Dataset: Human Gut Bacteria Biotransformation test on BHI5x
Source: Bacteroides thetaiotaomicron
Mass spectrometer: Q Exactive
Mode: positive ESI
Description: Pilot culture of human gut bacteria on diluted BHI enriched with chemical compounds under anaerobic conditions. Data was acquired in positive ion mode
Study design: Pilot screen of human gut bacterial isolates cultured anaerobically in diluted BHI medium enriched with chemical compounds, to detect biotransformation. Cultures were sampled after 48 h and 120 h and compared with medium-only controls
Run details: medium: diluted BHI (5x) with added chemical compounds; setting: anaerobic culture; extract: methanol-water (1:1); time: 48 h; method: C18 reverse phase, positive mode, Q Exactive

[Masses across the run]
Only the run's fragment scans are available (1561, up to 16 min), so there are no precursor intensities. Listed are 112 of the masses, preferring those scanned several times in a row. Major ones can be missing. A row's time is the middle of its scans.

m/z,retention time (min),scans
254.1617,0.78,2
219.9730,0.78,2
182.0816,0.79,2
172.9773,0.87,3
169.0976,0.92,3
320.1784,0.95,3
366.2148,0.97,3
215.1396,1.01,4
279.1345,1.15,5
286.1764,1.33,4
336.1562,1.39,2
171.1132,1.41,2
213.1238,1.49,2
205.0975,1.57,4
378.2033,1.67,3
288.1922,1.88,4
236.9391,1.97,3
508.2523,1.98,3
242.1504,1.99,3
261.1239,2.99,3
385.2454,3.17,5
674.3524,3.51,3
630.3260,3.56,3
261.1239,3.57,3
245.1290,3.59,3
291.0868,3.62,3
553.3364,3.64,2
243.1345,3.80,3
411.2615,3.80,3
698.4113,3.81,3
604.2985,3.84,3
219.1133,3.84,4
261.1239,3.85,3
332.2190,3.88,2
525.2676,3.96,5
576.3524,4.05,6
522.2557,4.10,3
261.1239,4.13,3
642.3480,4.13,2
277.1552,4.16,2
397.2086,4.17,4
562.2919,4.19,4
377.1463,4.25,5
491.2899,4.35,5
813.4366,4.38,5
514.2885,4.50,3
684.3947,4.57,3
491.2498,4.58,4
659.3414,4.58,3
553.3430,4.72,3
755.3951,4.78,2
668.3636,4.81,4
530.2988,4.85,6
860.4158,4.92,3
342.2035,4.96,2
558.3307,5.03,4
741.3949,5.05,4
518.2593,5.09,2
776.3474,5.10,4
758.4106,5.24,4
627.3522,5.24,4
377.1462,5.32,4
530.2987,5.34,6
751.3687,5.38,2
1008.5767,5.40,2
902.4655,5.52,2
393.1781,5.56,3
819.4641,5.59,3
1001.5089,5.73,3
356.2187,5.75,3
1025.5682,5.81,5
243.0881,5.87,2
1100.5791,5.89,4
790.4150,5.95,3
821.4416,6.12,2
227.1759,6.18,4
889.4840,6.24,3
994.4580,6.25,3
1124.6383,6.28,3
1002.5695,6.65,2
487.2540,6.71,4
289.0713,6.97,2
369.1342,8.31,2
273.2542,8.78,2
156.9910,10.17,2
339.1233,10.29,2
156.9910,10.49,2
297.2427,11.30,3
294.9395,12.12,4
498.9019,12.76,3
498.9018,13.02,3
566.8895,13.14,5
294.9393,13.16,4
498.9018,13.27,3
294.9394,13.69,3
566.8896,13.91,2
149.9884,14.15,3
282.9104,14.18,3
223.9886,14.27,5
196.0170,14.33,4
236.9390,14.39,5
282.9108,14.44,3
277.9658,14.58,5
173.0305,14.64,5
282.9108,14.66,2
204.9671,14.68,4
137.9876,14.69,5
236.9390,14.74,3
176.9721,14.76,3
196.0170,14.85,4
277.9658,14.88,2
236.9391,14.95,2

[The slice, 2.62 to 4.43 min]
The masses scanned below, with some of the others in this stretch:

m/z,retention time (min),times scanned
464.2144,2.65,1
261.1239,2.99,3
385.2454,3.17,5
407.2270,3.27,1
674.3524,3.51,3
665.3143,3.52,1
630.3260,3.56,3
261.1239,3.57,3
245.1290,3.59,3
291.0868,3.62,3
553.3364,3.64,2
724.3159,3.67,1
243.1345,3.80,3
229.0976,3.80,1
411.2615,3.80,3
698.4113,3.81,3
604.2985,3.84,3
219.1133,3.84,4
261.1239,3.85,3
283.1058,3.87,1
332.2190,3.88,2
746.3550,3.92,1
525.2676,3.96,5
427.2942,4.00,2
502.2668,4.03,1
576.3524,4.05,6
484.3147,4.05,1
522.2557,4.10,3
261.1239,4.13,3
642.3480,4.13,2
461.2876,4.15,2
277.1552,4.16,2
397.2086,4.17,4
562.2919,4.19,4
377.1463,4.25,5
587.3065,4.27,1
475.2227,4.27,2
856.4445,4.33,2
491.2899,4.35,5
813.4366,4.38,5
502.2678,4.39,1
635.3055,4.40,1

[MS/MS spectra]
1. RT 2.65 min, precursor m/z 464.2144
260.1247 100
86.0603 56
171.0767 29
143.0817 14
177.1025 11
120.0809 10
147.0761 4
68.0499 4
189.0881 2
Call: Likely formula C21H29N5O7 ([M+H]+, ion C21H30N5O7+). Class: Carboxylic acids and derivatives.
Possible structures for C21H29N5O7 [M+H]+ (probability): CC(NC(=O)CNC(=O)C1CC(O)CN1C(=O)C(Cc1ccccc1)NC(=O)CN)C(=O)O (in silico), p=0.22; other, p=0.78
Assigned peaks: 68.0499: C4H6N+; 86.0603: C4H8NO+; 120.0809: C8H10N+; 143.0817: C6H11N2O2+; 147.0761: C5H11N2O3+; 171.0767: C7H11N2O3+; 177.1025: C10H13N2O+; 260.1247: C10H18N3O5+

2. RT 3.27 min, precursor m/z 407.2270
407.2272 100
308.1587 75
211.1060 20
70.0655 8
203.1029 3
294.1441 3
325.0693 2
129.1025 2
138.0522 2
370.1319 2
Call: Likely formula C18H32N4O5 ([M+Na]+, ion C18H32N4NaO5+).
Possible structures for C18H32N4O5 [M+Na]+ (probability): CCC(C)C(N)C(=O)NCC(=O)N1CCCC1C(=O)NC(C(=O)O)C(C)C (in silico), p=0.12; CC(C)CC(N)C(=O)NCC(=O)N1CCCC1C(=O)NC(C(=O)O)C(C)C (in silico), p=0.12; other, p=0.76
Assigned peaks: 70.0655: C4H8N+; 203.1029: C8H15N2O4+; 211.1060: C8H16N2NaO3+; 308.1587: C13H23N3NaO4+ (loss of C5H9NO); 407.2272: precursor

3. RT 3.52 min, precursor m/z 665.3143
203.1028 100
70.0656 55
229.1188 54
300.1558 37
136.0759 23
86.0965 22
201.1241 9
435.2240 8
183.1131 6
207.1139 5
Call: Likely formula C30H44N6O11 ([M+H]+, ion C30H45N6O11+). Class: Polypeptides.
Possible structures for C30H44N6O11 [M+H]+ (probability): CC(C)CC(N)C(=O)NC(CC(=O)O)C(=O)NC(C)C(=O)NC(Cc1ccc(O)cc1)C(=O)N1CCCC1C(=O)NC(CO)C(=O)O (in silico), p=0.14; other, p=0.86
Assigned peaks: 70.0656: C4H8N+; 86.0965: C5H12N+; 136.0759: C8H10NO+; 183.1131: C9H15N2O2+; 201.1241: C9H17N2O3+; 203.1028: C8H15N2O4+; 207.1139: C11H15N2O2+; 229.1188: C10H17N2O4+; 300.1558: C13H22N3O5+

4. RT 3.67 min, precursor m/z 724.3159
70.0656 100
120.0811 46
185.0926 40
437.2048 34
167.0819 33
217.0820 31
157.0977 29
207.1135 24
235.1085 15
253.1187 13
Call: Likely formula C31H45N7O13 ([M+H]+, ion C31H46N7O13+). Class: Polypeptides.
Possible structures for C31H45N7O13 [M+H]+ (probability): CC(NC(=O)C(CC(=O)O)NC(=O)C(N)C(C)O)C(=O)N1CCCC1C(=O)NC(CO)C(=O)NC(Cc1ccccc1)C(=O)NC(CO)C(=O)O (in silico), p=0.20; other, p=0.80
Assigned peaks: 70.0656: C4H8N+; 120.0811: C8H10N+; 157.0977: C7H13N2O2+; 167.0819: C8H11N2O2+; 185.0926: C8H13N2O3+; 207.1135: C11H15N2O2+; 217.0820: C8H13N2O5+; 235.1085: C12H15N2O3+; 253.1187: C12H17N2O4+; 437.2048: C20H29N4O7+

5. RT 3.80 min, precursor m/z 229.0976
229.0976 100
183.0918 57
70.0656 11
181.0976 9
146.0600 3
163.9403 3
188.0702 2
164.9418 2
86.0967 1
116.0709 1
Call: Tentative composition C13H13N2O2+.
Possible structures for C13H12N2O2 [M+H]+ (probability): CC1=NC(C(=O)O)Cc2c1[nH]c1ccccc21, p=0.32; other, p=0.68
Assigned peaks: 70.0656: C4H8N+; 146.0600: C9H8NO+ (loss of C4H5NO); 183.0918: C12H11N2+ (loss of CH2O2); 188.0702: C11H10NO2+ (loss of C2H3N); 229.0976: precursor

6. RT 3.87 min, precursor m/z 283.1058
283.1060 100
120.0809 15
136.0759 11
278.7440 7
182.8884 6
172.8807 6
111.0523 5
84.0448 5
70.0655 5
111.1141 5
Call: [M+Na]+ of C14H16N2O3: cyclo(tyrosyl-prolyl), O=C1NC(Cc2ccc(O)cc2)C(=O)N2CCCC12, or an isomer much like it. Class: Carboxylic acids and derivatives. This ion alone may not settle the call.
Assigned peaks: 70.0655: C4H8N+; 84.0448: C4H6NO+; 111.0523: C3H8N2NaO+; 120.0809: C8H10N+; 136.0759: C8H10NO+; 283.1060: precursor

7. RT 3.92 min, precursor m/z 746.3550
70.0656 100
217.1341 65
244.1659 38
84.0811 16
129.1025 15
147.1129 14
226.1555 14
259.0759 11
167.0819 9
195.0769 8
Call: Likely formula C35H51N7O9S ([M+H]+, ion C35H52N7O9S+). Class: Polypeptides.
Possible structures for C35H51N7O9S [M+H]+ (probability): CS(=O)CCC(NC(=O)C1CCC(=O)N1)C(=O)N1CCCC1C(=O)NC(Cc1ccccc1)C(=O)N1CCCC1C(=O)NC(CCCCN)C(=O)O (in silico), p=0.20; other, p=0.80
Assigned peaks: 70.0656: C4H8N+; 84.0811: C5H10N+; 129.1025: C6H13N2O+; 147.1129: C6H15N2O2+; 167.0819: C8H11N2O2+; 195.0769: C9H11N2O3+; 217.1341: C13H17N2O+; 226.1555: C11H20N3O2+; 244.1659: C11H22N3O3+

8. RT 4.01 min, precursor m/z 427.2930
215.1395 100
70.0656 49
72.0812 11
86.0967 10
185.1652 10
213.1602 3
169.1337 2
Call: Likely formula C21H38N4O5 ([M+H]+, ion C21H39N4O5+). Class: Polypeptides.
Possible structures for C21H38N4O5 [M+H]+ (probability): CC(C)CC(NC(=O)C(N)C(C)C)C(=O)N1CCCC1C(=O)NC(C(=O)O)C(C)C, p=0.15; CCC(C)C(NC(=O)C(N)C(C)C)C(=O)N1CCCC1C(=O)NC(C(=O)O)C(C)C (in silico), p=0.07; other, p=0.78
Assigned peaks: 70.0656: C4H8N+; 72.0812: C4H10N+; 86.0967: C5H12N+; 185.1652: C10H21N2O+; 215.1395: C10H19N2O3+

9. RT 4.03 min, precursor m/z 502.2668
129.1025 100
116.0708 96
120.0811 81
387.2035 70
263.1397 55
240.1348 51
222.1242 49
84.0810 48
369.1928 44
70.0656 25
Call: Likely formula C25H35N5O6 ([M+H]+, ion C25H36N5O6+).
Possible structures for C25H35N5O6 [M+H]+ (probability): NCCCCC(NC(=O)C1CCC(=O)N1)C(=O)NC(Cc1ccccc1)C(=O)N1CCCC1C(=O)O (in silico), p=0.20; other, p=0.80
Assigned peaks: 70.0656: C4H8N+; 84.0810: C5H10N+; 116.0708: C5H10NO2+; 120.0811: C8H10N+; 129.1025: C6H13N2O+; 222.1242: C11H16N3O2+; 240.1348: C11H18N3O3+; 263.1397: C14H19N2O3+; 369.1928: C20H25N4O3+; 387.2035: C20H27N4O4+

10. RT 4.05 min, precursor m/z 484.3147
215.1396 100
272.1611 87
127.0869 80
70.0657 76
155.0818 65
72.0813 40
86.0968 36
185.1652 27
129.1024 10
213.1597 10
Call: Likely formula C23H41N5O6 ([M+H]+, ion C23H42N5O6+). Class: Polypeptides.
Possible structures for C23H41N5O6 [M+H]+ (probability): CC(C)CC(NC(=O)C(N)C(C)C)C(=O)NCC(=O)N1CCCC1C(=O)NC(C(=O)O)C(C)C, p=0.47; CCC(C)C(NC(=O)C(N)C(C)C)C(=O)NCC(=O)N1CCCC1C(=O)NC(C(=O)O)C(C)C (in silico), p=0.04; CCC(C)C(N)C(=O)NC(C(=O)NCC(=O)N1CCCC1C(=O)NC(C(=O)O)C(C)C)C(C)C (in silico), p=0.04; other, p=0.45
Assigned peaks: 70.0657: C4H8N+; 72.0813: C4H10N+; 86.0968: C5H12N+; 127.0869: C6H11N2O+; 129.1024: C6H13N2O+; 155.0818: C7H11N2O2+; 185.1652: C10H21N2O+; 213.1597: C11H21N2O2+; 215.1396: C10H19N2O3+; 272.1611: C12H22N3O4+

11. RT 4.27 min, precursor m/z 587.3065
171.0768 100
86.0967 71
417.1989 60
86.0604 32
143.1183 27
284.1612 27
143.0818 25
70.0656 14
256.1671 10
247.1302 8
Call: Likely formula C25H42N6O10 ([M+H]+, ion C25H43N6O10+). Class: Carboxylic acids and derivatives.
Possible structures for C25H42N6O10 [M+H]+ (probability): CCC(C)C(NC(=O)CNC(=O)C1CC(O)CN1C(=O)C(NC(=O)CN)C(C)CC)C(=O)NC(CC(=O)O)C(=O)O (in silico), p=0.10; other, p=0.90
Assigned peaks: 70.0656: C4H8N+; 86.0604: C4H8NO+; 86.0967: C5H12N+; 143.0818: C6H11N2O2+; 143.1183: C7H15N2O+; 171.0768: C7H11N2O3+; 284.1612: C13H22N3O4+; 417.1989: C17H29N4O8+

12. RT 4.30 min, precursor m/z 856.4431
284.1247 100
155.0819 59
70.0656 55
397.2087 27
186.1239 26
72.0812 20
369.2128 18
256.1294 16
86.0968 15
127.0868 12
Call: Likely formula C37H61N9O14 ([M+H]+, ion C37H62N9O14+). Class: Carboxylic acids and derivatives.
Assigned peaks: 70.0656: C4H8N+; 72.0812: C4H10N+; 86.0968: C5H12N+; 127.0868: C6H11N2O+; 155.0819: C7H11N2O2+; 186.1239: C8H16N3O2+; 256.1294: C11H18N3O4+; 284.1247: C12H18N3O5+; 369.2128: C16H33O9+

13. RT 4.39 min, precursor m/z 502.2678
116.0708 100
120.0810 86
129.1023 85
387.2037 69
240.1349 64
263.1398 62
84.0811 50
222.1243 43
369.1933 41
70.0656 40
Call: Likely formula C25H35N5O6 ([M+H]+, ion C25H36N5O6+).
Possible structures for C25H35N5O6 [M+H]+ (probability): NCCCCC(NC(=O)C1CCC(=O)N1)C(=O)NC(Cc1ccccc1)C(=O)N1CCCC1C(=O)O (in silico), p=0.20; other, p=0.80
Assigned peaks: 70.0656: C4H8N+; 84.0811: C5H10N+; 116.0708: C5H10NO2+; 120.0810: C8H10N+; 129.1023: C6H13N2O+; 222.1243: C11H16N3O2+; 240.1349: C11H18N3O3+; 263.1398: C14H19N2O3+; 369.1933: C20H25N4O3+; 387.2037: C20H27N4O4+

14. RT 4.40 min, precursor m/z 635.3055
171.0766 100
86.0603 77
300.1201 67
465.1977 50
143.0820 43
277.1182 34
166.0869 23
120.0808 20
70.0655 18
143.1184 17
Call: Likely formula C29H42N6O10 ([M+H]+, ion C29H43N6O10+). Class: Carboxylic acids and derivatives.
Possible structures for C29H42N6O10 [M+H]+ (probability): CCC(C)C(NC(=O)CN)C(=O)N1CC(O)CC1C(=O)NCC(=O)NC(CCC(=O)O)C(=O)NC(Cc1ccccc1)C(=O)O (in silico), p=0.13; CC(C)CC(NC(=O)CN)C(=O)N1CC(O)CC1C(=O)NCC(=O)NC(CCC(=O)O)C(=O)NC(Cc1ccccc1)C(=O)O (in silico), p=0.06; other, p=0.81
Assigned peaks: 70.0655: C4H8N+; 86.0603: C4H8NO+; 120.0808: C8H10N+; 143.0820: C6H11N2O2+; 143.1184: C7H15N2O+; 166.0869: C9H12NO2+; 171.0766: C7H11N2O3+; 277.1182: C14H17N2O4+; 300.1201: C12H18N3O6+; 465.1977: C21H29N4O8+

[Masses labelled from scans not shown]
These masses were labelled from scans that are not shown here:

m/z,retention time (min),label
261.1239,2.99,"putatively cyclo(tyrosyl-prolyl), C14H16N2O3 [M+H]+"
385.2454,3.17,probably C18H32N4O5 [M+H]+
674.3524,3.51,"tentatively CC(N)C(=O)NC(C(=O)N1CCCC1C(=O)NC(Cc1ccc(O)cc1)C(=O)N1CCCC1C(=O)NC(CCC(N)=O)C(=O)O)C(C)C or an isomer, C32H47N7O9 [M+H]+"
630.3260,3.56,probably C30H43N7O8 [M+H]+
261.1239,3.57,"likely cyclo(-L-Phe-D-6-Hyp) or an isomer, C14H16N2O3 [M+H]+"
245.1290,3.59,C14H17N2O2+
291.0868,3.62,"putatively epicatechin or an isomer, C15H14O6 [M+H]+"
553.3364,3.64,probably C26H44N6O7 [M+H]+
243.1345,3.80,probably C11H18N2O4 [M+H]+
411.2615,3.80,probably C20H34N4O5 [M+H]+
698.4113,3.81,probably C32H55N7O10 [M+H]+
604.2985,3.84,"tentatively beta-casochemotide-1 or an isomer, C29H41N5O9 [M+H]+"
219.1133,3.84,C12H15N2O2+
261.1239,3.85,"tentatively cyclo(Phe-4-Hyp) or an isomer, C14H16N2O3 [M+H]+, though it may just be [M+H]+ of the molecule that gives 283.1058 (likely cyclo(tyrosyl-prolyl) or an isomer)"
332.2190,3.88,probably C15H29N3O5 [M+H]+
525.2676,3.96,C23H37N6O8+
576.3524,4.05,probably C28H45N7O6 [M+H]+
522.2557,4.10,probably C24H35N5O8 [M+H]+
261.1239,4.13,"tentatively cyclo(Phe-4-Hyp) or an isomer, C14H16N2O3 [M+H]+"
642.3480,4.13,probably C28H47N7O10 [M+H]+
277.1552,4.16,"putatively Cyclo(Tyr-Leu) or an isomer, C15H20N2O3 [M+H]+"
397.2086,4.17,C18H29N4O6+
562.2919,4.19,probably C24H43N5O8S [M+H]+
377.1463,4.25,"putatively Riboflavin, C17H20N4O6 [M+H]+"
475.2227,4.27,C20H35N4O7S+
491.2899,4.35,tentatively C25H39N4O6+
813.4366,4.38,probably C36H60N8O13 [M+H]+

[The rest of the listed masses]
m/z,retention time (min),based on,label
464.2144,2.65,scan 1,probably C21H29N5O7 [M+H]+
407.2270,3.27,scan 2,probably C18H32N4O5 [M+Na]+
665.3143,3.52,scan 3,probably C30H44N6O11 [M+H]+
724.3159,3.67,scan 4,probably C31H45N7O13 [M+H]+
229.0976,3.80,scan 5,tentatively C13H13N2O2+
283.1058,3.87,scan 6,"likely cyclo(tyrosyl-prolyl) or an isomer, C14H16N2O3 [M+Na]+"
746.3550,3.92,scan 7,probably C35H51N7O9S [M+H]+
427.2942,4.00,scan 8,probably C21H38N4O5 [M+H]+
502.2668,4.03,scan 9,probably C25H35N5O6 [M+H]+
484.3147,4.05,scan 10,probably C23H41N5O6 [M+H]+
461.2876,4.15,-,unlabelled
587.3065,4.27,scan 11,probably C25H42N6O10 [M+H]+
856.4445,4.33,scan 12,probably C37H61N9O14 [M+H]+
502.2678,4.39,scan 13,probably C25H35N5O6 [M+H]+
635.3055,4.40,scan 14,probably C29H42N6O10 [M+H]+